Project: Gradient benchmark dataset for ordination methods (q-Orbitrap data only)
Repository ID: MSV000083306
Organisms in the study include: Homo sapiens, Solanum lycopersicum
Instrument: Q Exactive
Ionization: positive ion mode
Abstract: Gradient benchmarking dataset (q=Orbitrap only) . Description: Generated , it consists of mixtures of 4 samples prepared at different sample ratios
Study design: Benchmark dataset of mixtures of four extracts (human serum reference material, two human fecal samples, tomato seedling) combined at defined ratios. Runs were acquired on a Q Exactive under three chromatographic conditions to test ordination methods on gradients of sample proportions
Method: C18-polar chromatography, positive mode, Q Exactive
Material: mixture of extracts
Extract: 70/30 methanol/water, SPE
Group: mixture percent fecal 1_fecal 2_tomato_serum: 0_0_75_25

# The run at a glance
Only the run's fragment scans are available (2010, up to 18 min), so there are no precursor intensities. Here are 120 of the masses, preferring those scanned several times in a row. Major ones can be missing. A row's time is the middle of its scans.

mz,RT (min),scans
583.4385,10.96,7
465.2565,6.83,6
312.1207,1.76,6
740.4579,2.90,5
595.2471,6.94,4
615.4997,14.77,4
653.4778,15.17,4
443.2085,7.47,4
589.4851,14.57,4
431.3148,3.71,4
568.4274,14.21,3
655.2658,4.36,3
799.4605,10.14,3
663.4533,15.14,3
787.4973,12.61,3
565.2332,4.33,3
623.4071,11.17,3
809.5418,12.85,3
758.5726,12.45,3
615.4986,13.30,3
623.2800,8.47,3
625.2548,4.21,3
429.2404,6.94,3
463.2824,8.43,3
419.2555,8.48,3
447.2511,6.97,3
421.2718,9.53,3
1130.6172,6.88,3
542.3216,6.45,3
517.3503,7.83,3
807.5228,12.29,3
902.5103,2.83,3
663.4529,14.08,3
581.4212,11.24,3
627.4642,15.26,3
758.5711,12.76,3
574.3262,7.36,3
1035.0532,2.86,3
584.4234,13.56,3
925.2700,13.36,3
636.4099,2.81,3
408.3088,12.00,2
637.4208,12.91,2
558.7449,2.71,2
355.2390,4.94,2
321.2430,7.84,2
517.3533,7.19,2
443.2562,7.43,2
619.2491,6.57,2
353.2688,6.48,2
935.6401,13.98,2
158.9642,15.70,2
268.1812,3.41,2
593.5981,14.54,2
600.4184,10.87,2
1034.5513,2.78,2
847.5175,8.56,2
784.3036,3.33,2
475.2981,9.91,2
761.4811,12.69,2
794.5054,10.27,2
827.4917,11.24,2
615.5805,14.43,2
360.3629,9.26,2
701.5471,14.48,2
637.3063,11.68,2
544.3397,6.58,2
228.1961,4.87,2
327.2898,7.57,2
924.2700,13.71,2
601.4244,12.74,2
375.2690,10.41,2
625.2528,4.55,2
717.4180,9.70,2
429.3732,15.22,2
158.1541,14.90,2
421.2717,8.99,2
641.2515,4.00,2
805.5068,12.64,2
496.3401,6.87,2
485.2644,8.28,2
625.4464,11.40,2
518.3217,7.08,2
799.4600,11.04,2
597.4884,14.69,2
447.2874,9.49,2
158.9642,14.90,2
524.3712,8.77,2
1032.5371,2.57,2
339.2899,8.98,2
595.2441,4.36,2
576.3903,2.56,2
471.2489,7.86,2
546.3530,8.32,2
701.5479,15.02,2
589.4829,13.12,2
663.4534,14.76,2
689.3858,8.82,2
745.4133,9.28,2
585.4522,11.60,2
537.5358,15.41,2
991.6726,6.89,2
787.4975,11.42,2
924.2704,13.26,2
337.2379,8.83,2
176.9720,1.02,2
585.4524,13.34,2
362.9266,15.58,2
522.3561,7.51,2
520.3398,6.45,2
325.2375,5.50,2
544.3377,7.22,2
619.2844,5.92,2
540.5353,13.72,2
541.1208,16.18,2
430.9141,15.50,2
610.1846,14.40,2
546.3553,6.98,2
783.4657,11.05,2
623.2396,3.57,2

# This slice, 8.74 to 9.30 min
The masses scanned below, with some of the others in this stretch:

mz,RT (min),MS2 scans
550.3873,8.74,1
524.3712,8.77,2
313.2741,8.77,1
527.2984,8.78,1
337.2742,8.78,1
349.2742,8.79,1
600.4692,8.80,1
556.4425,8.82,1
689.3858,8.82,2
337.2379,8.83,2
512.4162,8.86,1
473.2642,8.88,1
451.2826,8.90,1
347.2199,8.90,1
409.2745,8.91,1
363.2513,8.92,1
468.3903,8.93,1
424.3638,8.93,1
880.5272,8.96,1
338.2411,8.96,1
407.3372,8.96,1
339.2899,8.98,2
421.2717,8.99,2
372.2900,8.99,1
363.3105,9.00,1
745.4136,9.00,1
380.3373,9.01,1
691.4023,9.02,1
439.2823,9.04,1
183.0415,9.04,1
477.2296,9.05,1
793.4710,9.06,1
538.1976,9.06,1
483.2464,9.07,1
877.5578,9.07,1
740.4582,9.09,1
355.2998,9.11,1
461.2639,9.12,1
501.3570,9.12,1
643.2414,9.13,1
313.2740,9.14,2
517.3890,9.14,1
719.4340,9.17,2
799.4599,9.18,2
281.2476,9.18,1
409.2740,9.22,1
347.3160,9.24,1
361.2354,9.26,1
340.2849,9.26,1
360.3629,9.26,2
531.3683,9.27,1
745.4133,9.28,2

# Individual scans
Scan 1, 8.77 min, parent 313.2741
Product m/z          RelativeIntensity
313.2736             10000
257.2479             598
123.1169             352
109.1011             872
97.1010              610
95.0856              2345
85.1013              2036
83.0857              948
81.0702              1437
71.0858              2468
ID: Probably MG 16:0, C19H38O4, as [M+H-H2O]+. Confidence 0.88.
Peak assignments: 313.2736 precursor; 257.2479 C16H33O2+ (loss of C3H4O); 123.1169 C9H15+; 109.1011 C8H13+; 97.1010 C7H13+; 95.0856 C7H11+; 85.1013 C6H13+; 83.0857 C6H11+; 81.0702 C6H9+; 71.0858 C5H11+

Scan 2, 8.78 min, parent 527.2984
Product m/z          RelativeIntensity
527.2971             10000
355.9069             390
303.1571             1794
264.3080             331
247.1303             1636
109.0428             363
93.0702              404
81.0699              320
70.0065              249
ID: Tentative composition C29H44NaO7+. Confidence 0.57.
Peak assignments: 527.2971 precursor; 303.1571 C16H24NaO4+; 247.1303 C13H20NaO3+; 93.0702 C7H9+; 81.0699 C6H9+

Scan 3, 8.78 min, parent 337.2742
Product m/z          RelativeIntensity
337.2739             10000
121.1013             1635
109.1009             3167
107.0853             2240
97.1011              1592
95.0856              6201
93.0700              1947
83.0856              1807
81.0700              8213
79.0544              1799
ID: Ion C21H37O3+, likely [M+H-H2O]+ of C21H38O4; structure open. Confidence 0.87.
Peak assignments: 337.2739 precursor; 109.1009 C8H13+; 107.0853 C8H11+; 97.1011 C7H13+; 95.0856 C7H11+; 93.0700 C7H9+; 83.0856 C6H11+; 81.0700 C6H9+; 79.0544 C6H7+

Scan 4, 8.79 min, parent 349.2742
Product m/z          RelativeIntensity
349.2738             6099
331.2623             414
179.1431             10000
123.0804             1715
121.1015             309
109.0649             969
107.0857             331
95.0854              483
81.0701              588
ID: The ion is C22H37O3+. Confidence 1.00. Likely class: Fatty Acyls.
Peak assignments: 349.2738 precursor; 331.2623 C22H35O2+ (loss of H2O); 179.1431 C12H19O+; 123.0804 C8H11O+; 109.0649 C7H9O+; 95.0854 C7H11+; 81.0701 C6H9+

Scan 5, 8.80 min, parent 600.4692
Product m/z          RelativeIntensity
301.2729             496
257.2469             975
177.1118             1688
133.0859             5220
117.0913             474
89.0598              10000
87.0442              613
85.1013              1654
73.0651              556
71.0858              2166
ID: C30H62O10, seen as [M+NH4]+. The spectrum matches Polidocanol, C(COCCOCCOCCOCCOCCOCCOCCO)OCCOCCCCCCCCCCCC (MSI level 2). Branching and double-bond position are not determined by this spectrum. Class: Organic oxygen compounds / Organooxygen compounds.
Peak assignments: 301.2729 C18H37O3+; 257.2469 C16H33O2+; 177.1118 C8H17O4+; 133.0859 C6H13O3+; 117.0913 C6H13O2+; 89.0598 C4H9O2+; 85.1013 C6H13+; 73.0651 C4H9O+; 71.0858 C5H11+

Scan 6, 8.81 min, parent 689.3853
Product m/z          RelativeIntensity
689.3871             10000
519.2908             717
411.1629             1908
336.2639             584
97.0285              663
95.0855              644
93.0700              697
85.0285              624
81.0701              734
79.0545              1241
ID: Low-mass fragments fit 97.0285 C5H5O2+, 95.0855 C7H11+, 93.0700 C7H9+, 85.0285 C4H5O2+, 81.0701 C6H9+, 79.0545 C6H7+. No confident formula. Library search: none.

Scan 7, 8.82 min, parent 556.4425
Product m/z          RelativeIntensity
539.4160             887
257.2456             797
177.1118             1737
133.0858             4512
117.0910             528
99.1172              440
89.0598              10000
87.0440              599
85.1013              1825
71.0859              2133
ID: Tentatively Octaethylene glycol monododecyl ether, CCCCCCCCCCCCOCCOCCOCCOCCOCCOCCOCCOCCO or a related isomer (C28H58O9, [M+NH4]+). Confidence 0.53.
Chance of each structure for C28H58O9 [M+NH4]+: 0.34 Octaethylene glycol monododecyl ether, CCCCCCCCCCCCOCCOCCOCCOCCOCCOCCOCCOCCO; 0.66 not listed
Peak assignments: 539.4160 C28H59O9+ (loss of NH3); 177.1118 C8H17O4+; 133.0858 C6H13O3+; 117.0910 C6H13O2+; 99.1172 C7H15+; 89.0598 C4H9O2+; 87.0440 C4H7O2+; 85.1013 C6H13+; 71.0859 C5H11+

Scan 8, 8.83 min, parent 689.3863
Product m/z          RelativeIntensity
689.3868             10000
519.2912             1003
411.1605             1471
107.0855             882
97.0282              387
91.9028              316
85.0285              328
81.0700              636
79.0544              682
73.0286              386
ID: Low-mass fragments fit 107.0855 C8H11+, 97.0282 C5H5O2+, 85.0285 C4H5O2+, 81.0700 C6H9+, 79.0544 C6H7+, 73.0286 C3H5O2+. No confident formula. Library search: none.

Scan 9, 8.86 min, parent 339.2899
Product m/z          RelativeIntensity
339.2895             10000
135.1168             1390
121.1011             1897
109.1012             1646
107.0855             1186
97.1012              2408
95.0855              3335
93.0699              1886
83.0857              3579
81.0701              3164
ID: The ion is C21H39O3+. Confidence 1.00. Likely class: Glycerolipids.
Peak assignments: 339.2895 precursor; 135.1168 C10H15+; 109.1012 C8H13+; 107.0855 C8H11+; 97.1012 C7H13+; 95.0855 C7H11+; 93.0699 C7H9+; 83.0857 C6H11+; 81.0701 C6H9+

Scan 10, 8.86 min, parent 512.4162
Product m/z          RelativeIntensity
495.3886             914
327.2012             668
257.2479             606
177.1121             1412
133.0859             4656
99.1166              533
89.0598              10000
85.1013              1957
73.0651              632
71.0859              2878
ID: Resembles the [M+NH4]+ spectrum of Polidocanol (CCCCCCCCCCCCOCCOCCOCCOCCOCCOCCOCCOCCOCCO, m/z 600.4681); the precursor differs by -C4H8O2. That gives C26H54O8 ([M+NH4]+). The scaffold is a hypothesis.
Peak assignments: 495.3886 C26H55O8+ (loss of NH3); 327.2012 C14H31O8+; 257.2479 C16H33O2+; 177.1121 C8H17O4+; 133.0859 C6H13O3+; 99.1166 C7H15+; 89.0598 C4H9O2+; 85.1013 C6H13+; 73.0651 C4H9O+; 71.0859 C5H11+

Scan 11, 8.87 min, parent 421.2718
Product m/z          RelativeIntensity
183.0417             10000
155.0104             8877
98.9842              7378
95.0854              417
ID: Tentative composition C21H42O6P+. Confidence 0.58.
Peak assignments: 183.0417 C5H12O5P+; 155.0104 C3H8O5P+; 98.9842 H4O4P+; 95.0854 C7H11+

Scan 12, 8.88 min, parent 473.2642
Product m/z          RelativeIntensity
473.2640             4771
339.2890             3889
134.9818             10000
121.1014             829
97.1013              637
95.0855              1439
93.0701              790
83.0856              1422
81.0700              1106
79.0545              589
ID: Tentatively CCCCCCCCC=CCCCCCCCC(=O)OCC(O)COP(=O)(O)OC or a related isomer (C22H43O7P, [M+Na]+). Confidence 0.51. Likely class: Glycerophospholipids.
Chance of each structure for C22H43O7P [M+Na]+: 0.36 CCCCCCCCC=CCCCCCCCC(=O)OCC(O)COP(=O)(O)OC; 0.16 CCCCCCCCC=CCCCCCCCC(=O)OC(CO)COP(=O)(O)OC; 0.48 not listed
Peak assignments: 473.2640 precursor; 339.2890 C21H39O3+; 134.9818 CH5NaO4P+; 97.1013 C7H13+; 95.0855 C7H11+; 93.0701 C7H9+; 83.0856 C6H11+; 81.0700 C6H9+; 79.0545 C6H7+

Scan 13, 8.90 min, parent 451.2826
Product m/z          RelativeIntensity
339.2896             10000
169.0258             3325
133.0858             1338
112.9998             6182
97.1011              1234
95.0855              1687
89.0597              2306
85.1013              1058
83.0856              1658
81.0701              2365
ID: Elutes with scan 12, and the two masses fit one molecule, C22H43O7P, as [M+Na]+ there and [M+H]+ here. Tentatively CCCCCCCCC=CCCCCCCCC(=O)OCC(O)COP(=O)(O)OC or a related isomer (C22H43O7P, [M+H]+). Confidence 0.60. Likely class: Glycerophospholipids.
Peak assignments: 339.2896 C21H39O3+; 169.0258 C4H10O5P+; 133.0858 C6H13O3+; 112.9998 CH6O4P+; 97.1011 C7H13+; 95.0855 C7H11+; 89.0597 C4H9O2+; 85.1013 C6H13+; 83.0856 C6H11+; 81.0701 C6H9+

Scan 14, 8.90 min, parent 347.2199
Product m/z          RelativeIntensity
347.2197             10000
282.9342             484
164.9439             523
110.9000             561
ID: Tentative composition C19H32NaO4+. This ion alone may not settle the call.

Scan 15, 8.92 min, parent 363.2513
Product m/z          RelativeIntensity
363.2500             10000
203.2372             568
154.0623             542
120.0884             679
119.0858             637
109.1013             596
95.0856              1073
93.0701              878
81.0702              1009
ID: Tentative composition C20H36NaO4+. This ion alone may not settle the call. Confidence 0.68.
Peak assignments: 363.2500 precursor; 154.0623 C8H10O3+•; 119.0858 C9H11+; 109.1013 C8H13+; 95.0856 C7H11+; 93.0701 C7H9+; 81.0702 C6H9+

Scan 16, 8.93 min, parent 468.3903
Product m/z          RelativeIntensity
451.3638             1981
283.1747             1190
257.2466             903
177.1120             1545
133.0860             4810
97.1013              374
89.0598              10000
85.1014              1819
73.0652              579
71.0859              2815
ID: Tentatively Hexaethylene glycol monododecyl ether, CCCCCCCCCCCCOCCOCCOCCOCCOCCOCCO or a related isomer (C24H50O7, [M+NH4]+). Confidence 0.53.
Chance of each structure for C24H50O7 [M+NH4]+: 0.34 Hexaethylene glycol monododecyl ether, CCCCCCCCCCCCOCCOCCOCCOCCOCCOCCO; 0.66 not listed
Peak assignments: 451.3638 C24H51O7+ (loss of NH3); 283.1747 C12H27O7+; 85.1014 C6H13+; 73.0652 C4H9O+; 71.0859 C5H11+

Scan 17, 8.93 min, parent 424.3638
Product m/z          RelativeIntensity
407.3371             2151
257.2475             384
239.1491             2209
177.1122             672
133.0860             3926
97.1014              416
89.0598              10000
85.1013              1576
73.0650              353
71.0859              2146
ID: Laureth-5, CCCCCCCCCCCCOCCOCCOCCOCCOCCO or a close isomer (C22H46O6, [M+NH4]+). Confidence 0.94. Likely class: Organooxygen compounds.
Chance of each structure for C22H46O6 [M+NH4]+: 0.41 Laureth-5, CCCCCCCCCCCCOCCOCCOCCOCCOCCO; 0.59 not listed
Peak assignments: 407.3371 C22H47O6+ (loss of NH3); 239.1491 C10H23O6+; 97.1014 C7H13+; 85.1013 C6H13+; 71.0859 C5H11+

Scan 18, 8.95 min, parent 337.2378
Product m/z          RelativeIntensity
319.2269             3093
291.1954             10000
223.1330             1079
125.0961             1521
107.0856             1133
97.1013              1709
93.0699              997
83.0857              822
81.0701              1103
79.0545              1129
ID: The ion is C20H33O4+. Confidence 0.99.
Peak assignments: 319.2269 C20H31O3+ (loss of H2O); 291.1954 C18H27O3+ (loss of C2H6O); 223.1330 C13H19O3+; 125.0961 C8H13O+; 107.0856 C8H11+; 97.1013 C7H13+; 93.0699 C7H9+; 83.0857 C6H11+; 81.0701 C6H9+; 79.0545 C6H7+

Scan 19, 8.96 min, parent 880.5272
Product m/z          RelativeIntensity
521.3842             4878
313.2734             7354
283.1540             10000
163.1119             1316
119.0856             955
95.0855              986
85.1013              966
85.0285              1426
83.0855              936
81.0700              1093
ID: Ion C43H78NO17+, likely [M+NH4]+ of C43H74O17; structure open. Confidence 0.77.
Peak assignments: 521.3842 C31H53O6+; 313.2734 C19H37O3+; 283.1540 C15H23O5+; 163.1119 C11H15O+; 119.0856 C9H11+; 95.0855 C7H11+; 85.1013 C6H13+; 85.0285 C4H5O2+; 83.0855 C6H11+; 81.0700 C6H9+

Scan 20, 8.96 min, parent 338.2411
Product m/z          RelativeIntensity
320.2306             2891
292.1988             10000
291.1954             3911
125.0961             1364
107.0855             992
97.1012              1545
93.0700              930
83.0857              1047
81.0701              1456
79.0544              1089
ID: The ion is C20H33O4+. What was isolated is the M+1 isotope of that ion.

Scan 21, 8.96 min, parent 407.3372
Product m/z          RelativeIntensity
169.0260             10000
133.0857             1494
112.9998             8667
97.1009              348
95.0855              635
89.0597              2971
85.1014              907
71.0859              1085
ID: Elutes with scan 17, and the two masses fit one molecule, C22H46O6, as [M+NH4]+ there and [M+H]+ here. Tentatively Laureth-5, CCCCCCCCCCCCOCCOCCOCCOCCOCCO or a related isomer (C22H46O6, [M+H]+). Much of the strong signal is not assigned to this ion.

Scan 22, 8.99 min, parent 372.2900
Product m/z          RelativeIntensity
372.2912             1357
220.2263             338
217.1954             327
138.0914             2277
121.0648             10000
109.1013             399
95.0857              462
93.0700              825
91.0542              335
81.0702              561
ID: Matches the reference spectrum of FA 16:2 amide of tyramine: C24H37NO2, ion [M+H]+. (N-acyl amide).
Peak assignments: 372.2912 precursor; 217.1954 C16H25+; 138.0914 C8H12NO+; 121.0648 C8H9O+; 109.1013 C8H13+; 95.0857 C7H11+; 93.0700 C7H9+; 91.0542 C7H7+; 81.0702 C6H9+

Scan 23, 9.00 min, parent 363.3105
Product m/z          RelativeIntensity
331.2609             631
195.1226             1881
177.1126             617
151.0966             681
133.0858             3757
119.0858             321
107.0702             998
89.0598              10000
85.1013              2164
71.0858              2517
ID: The ion is C20H43O5+. Confidence 0.99. Likely class: Organooxygen compounds.
Peak assignments: 195.1226 C8H19O5+; 151.0966 C6H15O4+; 107.0702 C4H11O3+; 85.1013 C6H13+; 71.0858 C5H11+

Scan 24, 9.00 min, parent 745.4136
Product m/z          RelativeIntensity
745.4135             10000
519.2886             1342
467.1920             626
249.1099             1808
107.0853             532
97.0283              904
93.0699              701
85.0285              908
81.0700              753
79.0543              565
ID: Ion C39H62NaO12+, likely [M+Na]+ of C39H62O12; structure open. Confidence 0.73.
Peak assignments: 745.4135 precursor; 467.1920 C23H31O10+; 249.1099 C12H18NaO4+; 107.0853 C8H11+; 97.0283 C5H5O2+; 93.0699 C7H9+; 85.0285 C4H5O2+; 81.0700 C6H9+; 79.0543 C6H7+

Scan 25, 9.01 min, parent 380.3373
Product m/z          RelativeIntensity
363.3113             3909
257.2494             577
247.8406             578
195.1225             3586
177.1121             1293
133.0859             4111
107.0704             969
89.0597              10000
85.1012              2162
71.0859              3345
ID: [M+NH4]+ of C20H42O5; probably 3,6,9,12-Tetraoxatetracosan-1-ol, CCCCCCCCCCCCOCCOCCOCCOCCO or a near isomer. Confidence 0.88.
Chance of each structure for C20H42O5 [M+NH4]+: 0.40 3,6,9,12-Tetraoxatetracosan-1-ol, CCCCCCCCCCCCOCCOCCOCCOCCO; 0.06 2-[2-[2-[2-(3-methylundecoxy)ethoxy]ethoxy]ethoxy]ethanol, CCCCCCCCC(C)CCOCCOCCOCCOCCO; 0.54 not listed
Peak assignments: 363.3113 C20H43O5+ (loss of NH3); 195.1225 C8H19O5+; 107.0704 C4H11O3+; 85.1012 C6H13+; 71.0859 C5H11+

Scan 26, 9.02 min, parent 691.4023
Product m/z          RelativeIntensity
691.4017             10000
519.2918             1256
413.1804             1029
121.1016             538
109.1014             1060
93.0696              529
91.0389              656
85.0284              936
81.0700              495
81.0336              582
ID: Low-mass fragments fit 109.1014 C8H13+, 93.0696 C7H9+, 91.0389 C3H7O3+, 85.0284 C4H5O2+, 81.0700 C6H9+, 81.0336 C5H5O+. Tentative formulas, best first: C33H59N2O13+, score 0.12. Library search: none.

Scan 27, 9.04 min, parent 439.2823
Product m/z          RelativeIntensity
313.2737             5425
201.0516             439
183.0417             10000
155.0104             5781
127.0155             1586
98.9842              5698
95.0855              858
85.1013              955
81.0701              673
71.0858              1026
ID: Ion C21H44O7P+, likely [M+H]+ of C21H43O7P; structure open. Confidence 0.97. Likely class: Glycerophospholipids.
Chance of each structure for C21H43O7P [M+H]+: 0.52 CCCCCCCCCCCCCCCC(=O)OCC(O)COP(=O)(O)OCC; 0.07 CCCCCCCCCCCCCCCC(=O)OCC(O)COP(=O)(OC)OC; 0.41 not listed
Peak assignments: 313.2737 C19H37O3+; 201.0516 C5H14O6P+; 183.0417 C5H12O5P+; 155.0104 C3H8O5P+; 127.0155 C2H8O4P+; 98.9842 H4O4P+; 95.0855 C7H11+; 85.1013 C6H13+; 81.0701 C6H9+; 71.0858 C5H11+

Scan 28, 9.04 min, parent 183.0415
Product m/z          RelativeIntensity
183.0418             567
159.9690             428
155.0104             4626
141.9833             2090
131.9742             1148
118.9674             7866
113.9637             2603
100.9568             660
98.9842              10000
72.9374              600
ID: Ion C5H12O5P+, likely [M+H]+ of C5H11O5P; structure open. Confidence 0.84.
Chance of each structure for C5H11O5P [M+H]+: 0.19 ethyl oxiran-2-ylmethyl hydrogen phosphate, CCOP(=O)(O)OCC1CO1; 0.09 CCOP1(=O)OCC(CO)O1 (in silico); 0.03 CCOP1(=O)OCC(O)CO1 (in silico); 0.69 not listed
Peak assignments: 183.0418 precursor; 155.0104 C3H8O5P+ (loss of C2H4); 98.9842 H4O4P+ (loss of C5H8O)

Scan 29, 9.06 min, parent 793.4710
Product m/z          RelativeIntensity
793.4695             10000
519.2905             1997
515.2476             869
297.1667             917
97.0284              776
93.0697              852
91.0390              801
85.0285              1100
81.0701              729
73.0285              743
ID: Tentative composition C41H70NaO13+. Confidence 0.63.
Peak assignments: 793.4695 precursor; 297.1667 C14H26NaO5+; 97.0284 C5H5O2+; 93.0697 C7H9+; 91.0390 C3H7O3+; 85.0285 C4H5O2+; 81.0701 C6H9+; 73.0285 C3H5O2+

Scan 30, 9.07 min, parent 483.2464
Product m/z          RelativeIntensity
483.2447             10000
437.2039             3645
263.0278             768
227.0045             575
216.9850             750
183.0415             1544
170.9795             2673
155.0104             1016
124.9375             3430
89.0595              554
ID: Comes out with scan 27, and together they fit one molecule, C21H43O7P, as [M+H]+ there and [M+2Na-H]+ here. From this scan alone: Losses from the precursor: C2H6O to 437.2039. Low-mass fragments fit 89.0595 C4H9O2+. Possible markers: 89.0595 (polyethylene glycol unit). Tentative formulas, best first: C22H45O5P2S+, score 0.10. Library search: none.

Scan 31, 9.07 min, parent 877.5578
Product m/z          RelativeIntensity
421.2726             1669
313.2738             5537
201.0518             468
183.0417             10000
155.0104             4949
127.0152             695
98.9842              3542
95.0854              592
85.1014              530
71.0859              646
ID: Elutes with scan 27, and the two masses fit one molecule, C21H43O7P, as [M+H]+ there and [2M+H]+ here. That would make the ion C42H87O14P2+.
Peak assignments: 313.2738 C19H37O3+; 201.0518 C5H14O6P+; 183.0417 C5H12O5P+; 155.0104 C3H8O5P+; 127.0152 C2H8O4P+; 98.9842 H4O4P+; 95.0854 C7H11+; 85.1014 C6H13+; 71.0859 C5H11+

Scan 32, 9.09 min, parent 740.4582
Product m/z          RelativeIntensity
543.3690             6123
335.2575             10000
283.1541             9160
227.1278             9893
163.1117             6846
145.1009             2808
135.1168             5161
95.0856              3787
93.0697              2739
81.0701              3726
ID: Tentative composition C39H66NO12+. Confidence 0.64.
Peak assignments: 543.3690 C33H51O6+; 335.2575 C21H35O3+; 283.1541 C15H23O5+; 227.1278 C12H19O4+; 163.1117 C11H15O+; 145.1009 C11H13+; 135.1168 C10H15+; 95.0856 C7H11+; 93.0697 C7H9+; 81.0701 C6H9+

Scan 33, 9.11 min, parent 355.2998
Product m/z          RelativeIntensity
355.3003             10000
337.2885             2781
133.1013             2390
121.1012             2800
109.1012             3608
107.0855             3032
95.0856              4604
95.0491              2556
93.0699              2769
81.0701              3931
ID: The ion is C25H39O+. Confidence 0.99.
Peak assignments: 355.3003 precursor; 337.2885 C25H37+ (loss of H2O); 133.1013 C10H13+; 109.1012 C8H13+; 107.0855 C8H11+; 95.0856 C7H11+; 95.0491 C6H7O+; 93.0699 C7H9+; 81.0701 C6H9+

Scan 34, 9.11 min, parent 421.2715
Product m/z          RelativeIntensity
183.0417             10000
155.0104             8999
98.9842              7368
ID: Elutes with scan 27, and together they fit one molecule, C21H43O7P, as [M+H]+ there and [M+H-H2O]+ here. So this ion is probably C21H42O6P+.
Peak assignments: 183.0417 C5H12O5P+; 155.0104 C3H8O5P+; 98.9842 H4O4P+

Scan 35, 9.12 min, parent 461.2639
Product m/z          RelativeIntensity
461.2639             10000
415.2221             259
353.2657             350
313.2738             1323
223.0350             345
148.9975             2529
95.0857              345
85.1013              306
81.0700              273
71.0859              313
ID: Elutes with scan 27, and together they fit one molecule, C21H43O7P, as [M+H]+ there and [M+Na]+ here. Tentatively CCCCCCCCCCCCCCCC(=O)OCC(O)COP(=O)(O)OCC or a related isomer (C21H43O7P, [M+Na]+). Confidence 0.53. Likely class: Glycerophospholipids.
Peak assignments: 461.2639 precursor; 415.2221 C19H37NaO6P+ (loss of C2H6O); 353.2657 C19H38NaO4+; 313.2738 C19H37O3+; 223.0350 C5H13NaO6P+; 148.9975 C2H7NaO4P+; 95.0857 C7H11+; 85.1013 C6H13+; 81.0700 C6H9+; 71.0859 C5H11+

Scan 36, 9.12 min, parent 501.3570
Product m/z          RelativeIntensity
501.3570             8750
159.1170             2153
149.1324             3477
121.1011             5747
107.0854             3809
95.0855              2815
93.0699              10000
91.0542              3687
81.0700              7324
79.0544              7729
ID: The ion is C31H49O5+. Confidence 0.91.
Peak assignments: 501.3570 precursor; 159.1170 C12H15+; 149.1324 C11H17+; 107.0854 C8H11+; 95.0855 C7H11+; 93.0699 C7H9+; 91.0542 C7H7+; 81.0700 C6H9+; 79.0544 C6H7+

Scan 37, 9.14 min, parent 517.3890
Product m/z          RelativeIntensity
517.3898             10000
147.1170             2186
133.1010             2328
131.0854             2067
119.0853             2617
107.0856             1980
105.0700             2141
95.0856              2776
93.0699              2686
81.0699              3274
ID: The ion is C32H53O5+. Confidence 0.98.
Peak assignments: 517.3898 precursor; 147.1170 C11H15+; 133.1010 C10H13+; 131.0854 C10H11+; 119.0853 C9H11+; 107.0856 C8H11+; 105.0700 C8H9+; 95.0856 C7H11+; 93.0699 C7H9+; 81.0699 C6H9+

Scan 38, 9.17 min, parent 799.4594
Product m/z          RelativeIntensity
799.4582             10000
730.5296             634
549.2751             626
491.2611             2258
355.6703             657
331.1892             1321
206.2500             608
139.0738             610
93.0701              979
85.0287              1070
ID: Low-mass fragments fit 93.0701 C7H9+, 85.0287 C4H5O2+. No confident formula. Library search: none.

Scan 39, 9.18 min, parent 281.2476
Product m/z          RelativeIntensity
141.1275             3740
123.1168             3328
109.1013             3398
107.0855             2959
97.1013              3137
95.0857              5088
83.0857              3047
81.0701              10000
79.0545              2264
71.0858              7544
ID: The ion is C18H33O2+. Confidence 1.00. Likely class: Fatty Acyls.
Peak assignments: 141.1275 C9H17O+; 123.1168 C9H15+; 109.1013 C8H13+; 107.0855 C8H11+; 97.1013 C7H13+; 95.0857 C7H11+; 83.0857 C6H11+; 81.0701 C6H9+; 79.0545 C6H7+; 71.0858 C5H11+

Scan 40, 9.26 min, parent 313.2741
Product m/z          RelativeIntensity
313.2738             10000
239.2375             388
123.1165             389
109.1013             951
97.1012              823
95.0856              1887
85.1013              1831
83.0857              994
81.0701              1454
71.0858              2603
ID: Probably MG 16:0, C19H38O4, as [M+H-H2O]+. Confidence 0.88.
Peak assignments: 313.2738 precursor; 239.2375 C16H31O+ (loss of C3H6O2); 123.1165 C9H15+; 109.1013 C8H13+; 97.1012 C7H13+; 95.0856 C7H11+; 85.1013 C6H13+; 83.0857 C6H11+; 81.0701 C6H9+; 71.0858 C5H11+

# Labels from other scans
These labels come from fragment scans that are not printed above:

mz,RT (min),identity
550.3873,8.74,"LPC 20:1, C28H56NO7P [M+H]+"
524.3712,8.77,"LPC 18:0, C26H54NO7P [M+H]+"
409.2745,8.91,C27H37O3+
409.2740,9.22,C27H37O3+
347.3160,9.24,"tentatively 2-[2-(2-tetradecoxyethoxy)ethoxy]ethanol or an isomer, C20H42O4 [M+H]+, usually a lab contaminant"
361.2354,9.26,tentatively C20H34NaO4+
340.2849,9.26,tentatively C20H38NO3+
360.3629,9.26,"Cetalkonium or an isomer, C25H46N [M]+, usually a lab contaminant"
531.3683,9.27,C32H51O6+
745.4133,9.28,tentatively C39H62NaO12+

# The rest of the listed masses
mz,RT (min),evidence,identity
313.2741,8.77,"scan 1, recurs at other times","likely MG 16:0, C19H38O4 [M+H-H2O]+ (perhaps background, or a peak's tail)"
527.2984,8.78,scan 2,tentatively C29H44NaO7+
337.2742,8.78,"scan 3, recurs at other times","probably C21H38O4 [M+H-H2O]+ (perhaps background, or a peak's tail)"
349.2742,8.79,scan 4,C22H37O3+
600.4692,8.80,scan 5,"putatively Polidocanol or an isomer, C30H62O10 [M+NH4]+, usually a lab contaminant"
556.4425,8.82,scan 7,"tentatively Octaethylene glycol monododecyl ether or an isomer, C28H58O9 [M+NH4]+, usually a lab contaminant"
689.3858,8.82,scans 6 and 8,unknown
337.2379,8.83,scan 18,C20H33O4+
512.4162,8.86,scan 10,"probably C26H54O8 [M+NH4]+, in a PEG-type series, so probably a contaminant"
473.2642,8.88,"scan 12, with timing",probably [M+Na]+ of the molecule that gives 451.2826 (tentatively CCCCCCCCC=CCCCCCCCC(=O)OCC(O)COP(=O)(O)OC or an isomer)
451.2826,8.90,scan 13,"tentatively CCCCCCCCC=CCCCCCCCC(=O)OCC(O)COP(=O)(O)OC or an isomer, C22H43O7P [M+H]+"
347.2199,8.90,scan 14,tentatively C19H32NaO4+
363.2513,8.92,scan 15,tentatively C20H36NaO4+
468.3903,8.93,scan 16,"tentatively Hexaethylene glycol monododecyl ether or an isomer, C24H50O7 [M+NH4]+, usually a lab contaminant"
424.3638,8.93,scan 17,"Laureth-5 or an isomer, C22H46O6 [M+NH4]+, usually a lab contaminant"
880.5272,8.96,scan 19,probably C43H74O17 [M+NH4]+
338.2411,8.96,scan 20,perhaps an isotope peak of C20H33O4+
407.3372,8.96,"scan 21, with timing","probably [M+H]+ of the molecule that gives 424.3638 (Laureth-5 or an isomer), usually a lab contaminant"
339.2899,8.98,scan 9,C21H39O3+
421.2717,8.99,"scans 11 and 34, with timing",probably [M+H-H2O]+ of the molecule that gives 877.5578 (C21H43O7P)
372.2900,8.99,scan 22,"putatively FA 16:2 amide of tyramine, C24H37NO2 [M+H]+"
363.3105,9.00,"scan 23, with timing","probably [M+H]+ of the molecule that gives 380.3373 (likely 3,6,9,12-Tetraoxatetracosan-1-ol or an isomer), usually a lab contaminant"
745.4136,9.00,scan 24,probably C39H62O12 [M+Na]+
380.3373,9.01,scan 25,"likely 3,6,9,12-Tetraoxatetracosan-1-ol or an isomer, C20H42O5 [M+NH4]+, usually a lab contaminant"
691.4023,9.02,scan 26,unknown
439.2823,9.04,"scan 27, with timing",probably [M+H]+ of the molecule that gives 461.2639 (tentatively CCCCCCCCCCCCCCCC(=O)OCC(O)COP(=O)(O)OCC or an isomer)
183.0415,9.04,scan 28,probably C5H11O5P [M+H]+
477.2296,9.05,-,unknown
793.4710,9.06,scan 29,tentatively C41H70NaO13+
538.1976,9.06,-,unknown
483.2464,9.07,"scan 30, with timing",probably [M+2Na-H]+ of the molecule that gives 461.2639 (tentatively CCCCCCCCCCCCCCCC(=O)OCC(O)COP(=O)(O)OCC or an isomer)
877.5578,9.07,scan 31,probably C21H43O7P [2M+H]+
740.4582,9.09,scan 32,tentatively C39H66NO12+
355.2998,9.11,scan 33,C25H39O+
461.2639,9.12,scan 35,"tentatively CCCCCCCCCCCCCCCC(=O)OCC(O)COP(=O)(O)OCC or an isomer, C21H43O7P [M+Na]+"
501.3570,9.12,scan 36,C31H49O5+
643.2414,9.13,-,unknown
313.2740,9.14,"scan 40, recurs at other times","likely MG 16:0, C19H38O4 [M+H-H2O]+ (perhaps background, or a peak's tail)"
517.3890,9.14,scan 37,C32H53O5+
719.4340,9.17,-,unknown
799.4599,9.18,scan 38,unknown
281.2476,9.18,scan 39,C18H33O2+

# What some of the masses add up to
- At 8.90 min, 2 masses probably come from one molecule, tentatively CCCCCCCCC=CCCCCCCCC(=O)OCC(O)COP(=O)(O)OC or an isomer (C22H43O7P): 451.2826 [M+H]+ and 473.2642 [M+Na]+.
- At 8.93 min, 2 masses probably come from one molecule, Laureth-5 or an isomer (C22H46O6), usually a lab contaminant: 424.3638 [M+NH4]+ and 407.3372 [M+H]+.
- At 9.01 min, 2 masses probably come from one molecule, likely 3,6,9,12-Tetraoxatetracosan-1-ol or an isomer (C20H42O5), usually a lab contaminant: 380.3373 [M+NH4]+ and 363.3105 [M+H]+.
- At 9.07 min, 2 masses probably come from one molecule, C21H43O7P: 877.5578 [2M+H]+ and 421.2717 [M+H-H2O]+.
- At 9.12 min, 3 masses probably come from one molecule, tentatively CCCCCCCCCCCCCCCC(=O)OCC(O)COP(=O)(O)OCC or an isomer (C21H43O7P): 461.2639 [M+Na]+, 439.2823 [M+H]+ and 483.2464 [M+2Na-H]+.